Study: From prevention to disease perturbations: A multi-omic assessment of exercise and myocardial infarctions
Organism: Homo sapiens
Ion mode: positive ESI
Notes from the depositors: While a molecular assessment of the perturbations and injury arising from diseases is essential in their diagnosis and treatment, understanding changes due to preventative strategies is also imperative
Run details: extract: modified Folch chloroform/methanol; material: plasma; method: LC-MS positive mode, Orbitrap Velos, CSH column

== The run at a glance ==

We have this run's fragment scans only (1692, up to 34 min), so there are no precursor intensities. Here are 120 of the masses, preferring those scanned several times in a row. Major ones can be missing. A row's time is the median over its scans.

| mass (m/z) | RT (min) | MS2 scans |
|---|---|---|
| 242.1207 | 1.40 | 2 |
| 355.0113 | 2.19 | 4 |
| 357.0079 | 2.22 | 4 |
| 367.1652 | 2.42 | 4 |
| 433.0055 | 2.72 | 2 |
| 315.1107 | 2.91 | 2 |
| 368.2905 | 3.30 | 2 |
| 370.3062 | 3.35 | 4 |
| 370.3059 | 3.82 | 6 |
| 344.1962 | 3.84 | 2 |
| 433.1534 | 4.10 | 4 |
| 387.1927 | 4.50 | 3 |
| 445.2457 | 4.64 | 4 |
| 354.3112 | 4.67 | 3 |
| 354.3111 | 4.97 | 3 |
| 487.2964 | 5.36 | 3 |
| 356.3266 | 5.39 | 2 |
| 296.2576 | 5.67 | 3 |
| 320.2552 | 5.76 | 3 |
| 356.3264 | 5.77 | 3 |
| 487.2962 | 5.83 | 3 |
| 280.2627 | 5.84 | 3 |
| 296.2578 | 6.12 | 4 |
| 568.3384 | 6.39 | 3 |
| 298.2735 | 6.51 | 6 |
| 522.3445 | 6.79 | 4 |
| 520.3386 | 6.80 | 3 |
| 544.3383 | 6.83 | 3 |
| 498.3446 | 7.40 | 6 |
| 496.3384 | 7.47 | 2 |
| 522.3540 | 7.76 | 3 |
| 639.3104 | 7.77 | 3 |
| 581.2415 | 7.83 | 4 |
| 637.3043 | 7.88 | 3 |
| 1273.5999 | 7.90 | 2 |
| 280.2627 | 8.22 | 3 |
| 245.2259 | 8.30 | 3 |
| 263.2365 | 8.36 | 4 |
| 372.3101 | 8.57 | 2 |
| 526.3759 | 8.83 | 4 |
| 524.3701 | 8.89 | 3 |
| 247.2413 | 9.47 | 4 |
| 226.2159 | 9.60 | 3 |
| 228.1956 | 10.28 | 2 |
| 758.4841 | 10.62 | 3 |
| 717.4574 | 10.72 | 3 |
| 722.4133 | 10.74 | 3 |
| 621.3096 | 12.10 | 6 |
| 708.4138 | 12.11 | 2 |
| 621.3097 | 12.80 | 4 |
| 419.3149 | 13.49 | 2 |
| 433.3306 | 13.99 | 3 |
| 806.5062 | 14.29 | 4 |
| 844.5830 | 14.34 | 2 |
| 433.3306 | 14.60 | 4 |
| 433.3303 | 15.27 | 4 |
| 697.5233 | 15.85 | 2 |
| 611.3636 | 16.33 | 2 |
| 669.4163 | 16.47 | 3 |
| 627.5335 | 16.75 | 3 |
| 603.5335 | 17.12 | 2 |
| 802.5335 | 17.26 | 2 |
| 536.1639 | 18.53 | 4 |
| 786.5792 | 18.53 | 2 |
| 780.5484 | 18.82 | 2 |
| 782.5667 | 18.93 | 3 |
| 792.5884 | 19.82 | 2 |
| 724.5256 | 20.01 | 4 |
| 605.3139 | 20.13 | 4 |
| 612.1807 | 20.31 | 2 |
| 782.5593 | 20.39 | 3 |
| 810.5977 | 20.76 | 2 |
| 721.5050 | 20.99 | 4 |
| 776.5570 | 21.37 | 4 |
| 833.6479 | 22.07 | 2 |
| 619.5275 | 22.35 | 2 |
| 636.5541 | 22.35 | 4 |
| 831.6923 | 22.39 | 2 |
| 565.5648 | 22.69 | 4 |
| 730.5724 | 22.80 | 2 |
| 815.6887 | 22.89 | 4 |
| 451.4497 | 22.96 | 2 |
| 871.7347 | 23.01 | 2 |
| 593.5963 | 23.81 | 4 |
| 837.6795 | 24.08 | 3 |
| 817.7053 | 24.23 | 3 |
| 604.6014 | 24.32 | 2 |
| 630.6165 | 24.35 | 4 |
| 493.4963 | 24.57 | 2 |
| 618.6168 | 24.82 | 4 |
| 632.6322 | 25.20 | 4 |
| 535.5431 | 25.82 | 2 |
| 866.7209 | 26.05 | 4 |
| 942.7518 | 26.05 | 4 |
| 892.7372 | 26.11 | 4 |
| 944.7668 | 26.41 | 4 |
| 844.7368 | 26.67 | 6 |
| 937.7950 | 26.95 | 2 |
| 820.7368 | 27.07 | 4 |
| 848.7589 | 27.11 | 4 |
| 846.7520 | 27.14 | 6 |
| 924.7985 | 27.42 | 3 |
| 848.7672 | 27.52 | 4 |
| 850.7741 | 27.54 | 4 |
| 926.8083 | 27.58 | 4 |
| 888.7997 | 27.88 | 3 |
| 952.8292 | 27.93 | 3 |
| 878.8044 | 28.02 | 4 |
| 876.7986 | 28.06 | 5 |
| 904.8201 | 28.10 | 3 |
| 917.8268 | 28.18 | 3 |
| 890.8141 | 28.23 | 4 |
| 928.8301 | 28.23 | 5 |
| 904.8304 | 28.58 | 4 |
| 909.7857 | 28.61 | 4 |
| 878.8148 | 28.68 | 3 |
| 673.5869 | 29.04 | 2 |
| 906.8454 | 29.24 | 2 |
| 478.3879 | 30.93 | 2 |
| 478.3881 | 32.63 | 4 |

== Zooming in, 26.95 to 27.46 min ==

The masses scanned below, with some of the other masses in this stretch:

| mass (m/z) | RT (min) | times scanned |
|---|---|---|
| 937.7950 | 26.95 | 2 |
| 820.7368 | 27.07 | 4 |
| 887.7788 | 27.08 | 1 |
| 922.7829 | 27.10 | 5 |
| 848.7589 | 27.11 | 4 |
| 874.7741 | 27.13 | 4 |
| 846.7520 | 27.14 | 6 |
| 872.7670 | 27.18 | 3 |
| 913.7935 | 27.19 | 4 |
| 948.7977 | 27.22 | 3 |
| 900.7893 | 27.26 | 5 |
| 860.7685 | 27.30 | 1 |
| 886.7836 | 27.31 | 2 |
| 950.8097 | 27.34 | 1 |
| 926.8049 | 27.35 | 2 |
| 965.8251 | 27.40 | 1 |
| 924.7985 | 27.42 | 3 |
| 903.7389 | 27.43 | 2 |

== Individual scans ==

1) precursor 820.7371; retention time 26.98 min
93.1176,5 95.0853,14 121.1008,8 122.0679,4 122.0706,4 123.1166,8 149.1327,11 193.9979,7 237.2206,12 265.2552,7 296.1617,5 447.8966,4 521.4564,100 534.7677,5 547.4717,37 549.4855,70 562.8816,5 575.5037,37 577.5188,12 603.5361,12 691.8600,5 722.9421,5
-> [M+NH4]+ of TG 48:2, C51H94O6 (rule-based lipid annotation). Sum composition; the individual chains are not resolved.
Peaks:
95.0853 C7H11+
121.1008 C9H13+
123.1166 C9H15+
149.1327 C11H17+
237.2206 C16H29O+
521.4564 C33H61O4+
547.4717 C35H63O4+
549.4855 C35H65O4+
575.5037 C37H67O4+
577.5188 C37H69O4+
603.5361 C39H71O4+

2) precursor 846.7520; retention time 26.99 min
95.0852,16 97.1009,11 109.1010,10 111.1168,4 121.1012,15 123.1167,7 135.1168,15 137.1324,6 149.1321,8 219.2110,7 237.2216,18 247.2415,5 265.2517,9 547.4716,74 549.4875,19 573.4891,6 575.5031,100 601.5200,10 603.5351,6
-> Lipid: TG 50:3 (C53H96O6, [M+NH4]+).
Peaks:
95.0852 C7H11+
97.1009 C7H13+
109.1010 C8H13+
111.1168 C8H15+
121.1012 C9H13+
123.1167 C9H15+
135.1168 C10H15+
137.1324 C10H17+
149.1321 C11H17+
219.2110 C16H27+
237.2216 C16H29O+
247.2415 C18H31+
265.2517 C18H33O+
547.4716 C35H63O4+
549.4875 C35H65O4+
573.4891 C37H65O4+
575.5031 C37H67O4+
601.5200 C39H69O4+
603.5351 C39H71O4+

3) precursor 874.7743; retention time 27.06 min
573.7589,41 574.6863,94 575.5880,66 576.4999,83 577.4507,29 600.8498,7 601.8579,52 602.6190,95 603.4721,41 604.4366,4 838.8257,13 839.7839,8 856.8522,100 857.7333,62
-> Ion formula probably C55H102NO6+. The selected precursor is its M+2 isotope peak.

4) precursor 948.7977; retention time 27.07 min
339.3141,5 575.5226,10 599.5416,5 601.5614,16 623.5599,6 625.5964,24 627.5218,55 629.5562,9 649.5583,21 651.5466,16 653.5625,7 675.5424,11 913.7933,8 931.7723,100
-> Ion formula C61H106NO6+; adduct and structure open. Likely class: Glycerolipids.
Peaks:
575.5226 C34H71O6+
623.5599 C39H75O5+
627.5218 C40H69NO4+•
675.5424 C41H73NO6+•
931.7723 C61H103O6+

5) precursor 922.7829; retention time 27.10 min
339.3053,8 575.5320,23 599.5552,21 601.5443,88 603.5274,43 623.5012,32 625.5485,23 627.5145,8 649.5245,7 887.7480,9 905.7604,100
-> Ion formula C59H104NO6+; adduct and structure open. Likely class: Glycerolipids.
Peaks:
339.3053 C25H39+
599.5552 C44H71+
601.5443 C39H71NO3+•
623.5012 C41H67O4+
887.7480 C59H99O5+
905.7604 C59H101O6+

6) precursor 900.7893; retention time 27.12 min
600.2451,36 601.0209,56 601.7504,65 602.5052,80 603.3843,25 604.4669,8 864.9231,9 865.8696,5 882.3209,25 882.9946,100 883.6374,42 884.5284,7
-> Ion formula probably C57H104NO6+. The selected precursor is its M+2 isotope peak.

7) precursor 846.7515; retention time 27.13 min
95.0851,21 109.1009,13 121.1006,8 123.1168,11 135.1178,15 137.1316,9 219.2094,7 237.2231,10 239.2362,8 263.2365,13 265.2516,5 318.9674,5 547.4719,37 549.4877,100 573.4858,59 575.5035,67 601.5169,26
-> [M+NH4]+ of TG 50:3, C53H96O6 (rule-based lipid annotation).
Peaks:
95.0851 C7H11+
109.1009 C8H13+
121.1006 C9H13+
123.1168 C9H15+
137.1316 C10H17+
239.2362 C16H31O+
263.2365 C18H31O+
265.2516 C18H33O+
547.4719 C35H63O4+
549.4877 C35H65O4+
573.4858 C37H65O4+
575.5035 C37H67O4+
601.5169 C39H69O4+

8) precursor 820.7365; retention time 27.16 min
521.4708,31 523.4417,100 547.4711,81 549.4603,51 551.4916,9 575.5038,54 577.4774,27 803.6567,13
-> Ion formula C51H98NO6+; adduct and structure open. Some main peaks are unassigned, so the spectrum may be mixed.

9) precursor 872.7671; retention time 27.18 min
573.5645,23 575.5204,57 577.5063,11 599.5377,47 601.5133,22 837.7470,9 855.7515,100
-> Ion formula probably C55H102NO6+.

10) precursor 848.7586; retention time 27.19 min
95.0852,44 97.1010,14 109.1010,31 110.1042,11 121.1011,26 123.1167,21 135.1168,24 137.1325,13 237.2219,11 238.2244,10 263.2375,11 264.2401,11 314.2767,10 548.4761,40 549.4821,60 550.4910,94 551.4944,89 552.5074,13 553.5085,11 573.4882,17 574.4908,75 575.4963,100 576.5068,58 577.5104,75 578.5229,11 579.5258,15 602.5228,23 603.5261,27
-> Ion formula probably C53H100NO6+. The selected precursor is its M+2 isotope peak.

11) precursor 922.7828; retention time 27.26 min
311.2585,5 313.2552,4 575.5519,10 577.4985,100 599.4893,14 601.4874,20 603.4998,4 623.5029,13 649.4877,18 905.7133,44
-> Ion formula probably C59H104NO6+.
Peaks:
311.2585 C19H35O3+
577.4985 C40H65O2+
599.4893 C38H65NO4+•
603.4998 C38H67O5+
623.5029 C41H67O4+

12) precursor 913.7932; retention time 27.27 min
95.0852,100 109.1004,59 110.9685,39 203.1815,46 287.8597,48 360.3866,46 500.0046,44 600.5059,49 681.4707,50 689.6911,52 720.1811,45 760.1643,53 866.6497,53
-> Ion formula C57H105N2O6+; adduct and structure open. Another ion of the same compound would help confirm this.

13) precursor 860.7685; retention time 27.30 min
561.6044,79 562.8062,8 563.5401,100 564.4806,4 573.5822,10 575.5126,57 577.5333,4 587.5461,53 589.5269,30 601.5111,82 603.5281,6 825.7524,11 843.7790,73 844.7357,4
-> Ion formula C54H102NO6+; adduct and structure open.

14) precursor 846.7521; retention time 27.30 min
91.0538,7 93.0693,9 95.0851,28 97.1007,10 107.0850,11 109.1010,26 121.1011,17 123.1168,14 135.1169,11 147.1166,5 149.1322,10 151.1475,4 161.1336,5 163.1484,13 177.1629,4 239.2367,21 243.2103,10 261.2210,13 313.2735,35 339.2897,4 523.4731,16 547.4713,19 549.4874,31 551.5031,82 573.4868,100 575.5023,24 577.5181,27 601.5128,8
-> Level 3: TG 50:3 | C53H96O6 | [M+NH4]+. Only the total of carbons and double bonds is known.
Peaks:
91.0538 C7H7+
93.0693 C7H9+
95.0851 C7H11+
97.1007 C7H13+
107.0850 C8H11+
109.1010 C8H13+
121.1011 C9H13+
123.1168 C9H15+
135.1169 C10H15+
147.1166 C11H15+
149.1322 C11H17+
151.1475 C11H19+
163.1484 C12H19+
177.1629 C13H21+
239.2367 C16H31O+
243.2103 C18H27+
261.2210 C18H29O+
313.2735 C19H37O3+
339.2897 C21H39O3+
523.4731 C33H63O4+
547.4713 C35H63O4+
549.4874 C35H65O4+
551.5031 C35H67O4+
573.4868 C37H65O4+
575.5023 C37H67O4+
577.5181 C37H69O4+

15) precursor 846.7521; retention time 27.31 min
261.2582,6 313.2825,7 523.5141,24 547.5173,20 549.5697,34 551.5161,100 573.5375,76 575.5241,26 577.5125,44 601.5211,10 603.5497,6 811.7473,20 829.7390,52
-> Ion formula probably C53H100NO6+.

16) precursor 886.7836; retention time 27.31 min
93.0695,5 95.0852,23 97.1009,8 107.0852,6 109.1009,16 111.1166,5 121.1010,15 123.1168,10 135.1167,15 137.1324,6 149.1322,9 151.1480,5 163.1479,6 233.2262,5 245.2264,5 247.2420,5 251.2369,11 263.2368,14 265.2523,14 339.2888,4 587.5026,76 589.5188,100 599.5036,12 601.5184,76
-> Level 3: TG 53:4 | C56H100O6 | [M+NH4]+.
Peaks:
93.0695 C7H9+
95.0852 C7H11+
97.1009 C7H13+
107.0852 C8H11+
109.1009 C8H13+
111.1166 C8H15+
121.1010 C9H13+
123.1168 C9H15+
135.1167 C10H15+
137.1324 C10H17+
149.1322 C11H17+
151.1480 C11H19+
163.1479 C12H19+
233.2262 C17H29+
245.2264 C18H29+
247.2420 C18H31+
251.2369 C17H31O+
263.2368 C18H31O+
265.2523 C18H33O+
339.2888 C21H39O3+
587.5026 C38H67O4+
589.5188 C38H69O4+
599.5036 C39H67O4+
601.5184 C39H69O4+

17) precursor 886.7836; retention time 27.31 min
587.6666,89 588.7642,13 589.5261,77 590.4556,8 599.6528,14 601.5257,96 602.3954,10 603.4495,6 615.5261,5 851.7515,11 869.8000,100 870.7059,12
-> Ion formula C56H104NO6+; adduct and structure open.

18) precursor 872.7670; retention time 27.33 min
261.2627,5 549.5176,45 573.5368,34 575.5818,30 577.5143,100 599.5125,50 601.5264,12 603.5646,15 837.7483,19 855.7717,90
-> Ion formula C55H102NO6+; adduct and structure open.

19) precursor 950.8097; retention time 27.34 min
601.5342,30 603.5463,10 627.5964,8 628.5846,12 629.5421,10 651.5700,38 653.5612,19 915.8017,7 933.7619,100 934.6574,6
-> Ion formula probably C61H106NO6+. The selected precursor is its M+2 isotope peak.

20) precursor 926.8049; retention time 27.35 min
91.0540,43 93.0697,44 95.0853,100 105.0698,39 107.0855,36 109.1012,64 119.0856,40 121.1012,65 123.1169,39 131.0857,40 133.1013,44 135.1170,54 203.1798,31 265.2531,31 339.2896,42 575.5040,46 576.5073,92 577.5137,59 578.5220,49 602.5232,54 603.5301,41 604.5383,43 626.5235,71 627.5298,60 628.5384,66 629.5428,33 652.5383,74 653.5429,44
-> Ion formula probably C59H106NO6+.

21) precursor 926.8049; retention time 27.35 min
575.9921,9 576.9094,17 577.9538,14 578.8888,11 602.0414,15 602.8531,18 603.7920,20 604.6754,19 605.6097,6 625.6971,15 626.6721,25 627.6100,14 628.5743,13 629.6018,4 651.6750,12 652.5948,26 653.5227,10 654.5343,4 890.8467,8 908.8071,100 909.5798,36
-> Ion formula probably C59H106NO6+. The selected precursor is its M+2 isotope peak.

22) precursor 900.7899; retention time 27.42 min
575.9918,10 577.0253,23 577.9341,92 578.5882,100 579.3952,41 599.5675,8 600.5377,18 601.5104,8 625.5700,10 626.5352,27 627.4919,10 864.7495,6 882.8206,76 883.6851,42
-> Ion formula probably C57H104NO6+. The selected precursor is its M+2 isotope peak.

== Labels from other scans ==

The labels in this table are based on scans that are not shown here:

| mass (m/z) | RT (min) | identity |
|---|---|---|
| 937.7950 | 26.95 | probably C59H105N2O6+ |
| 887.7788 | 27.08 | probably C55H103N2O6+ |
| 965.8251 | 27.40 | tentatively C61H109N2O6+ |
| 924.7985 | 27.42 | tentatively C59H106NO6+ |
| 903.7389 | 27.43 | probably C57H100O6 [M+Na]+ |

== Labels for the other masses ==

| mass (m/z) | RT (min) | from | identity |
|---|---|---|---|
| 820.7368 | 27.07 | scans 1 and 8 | TG 48:2, C51H94O6 [M+NH4]+ |
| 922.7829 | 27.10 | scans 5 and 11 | C59H104NO6+ |
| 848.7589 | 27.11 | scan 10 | perhaps an isotope peak of C53H100NO6+ |
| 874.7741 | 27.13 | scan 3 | perhaps an isotope peak of C55H102NO6+ |
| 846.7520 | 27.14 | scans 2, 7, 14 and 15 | TG 50:3, C53H96O6 [M+NH4]+ |
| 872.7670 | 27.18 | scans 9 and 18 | tentatively C55H102NO6+ |
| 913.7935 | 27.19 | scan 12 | probably C57H105N2O6+ |
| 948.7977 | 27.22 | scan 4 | C61H106NO6+ |
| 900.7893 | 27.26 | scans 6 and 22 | perhaps an isotope peak of C57H104NO6+ |
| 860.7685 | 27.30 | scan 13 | probably C54H102NO6+ |
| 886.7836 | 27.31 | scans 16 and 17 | TG 53:4, C56H100O6 [M+NH4]+ |
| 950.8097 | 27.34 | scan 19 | perhaps an isotope peak of C61H106NO6+ |
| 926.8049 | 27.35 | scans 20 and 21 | perhaps an isotope peak of C59H106NO6+ |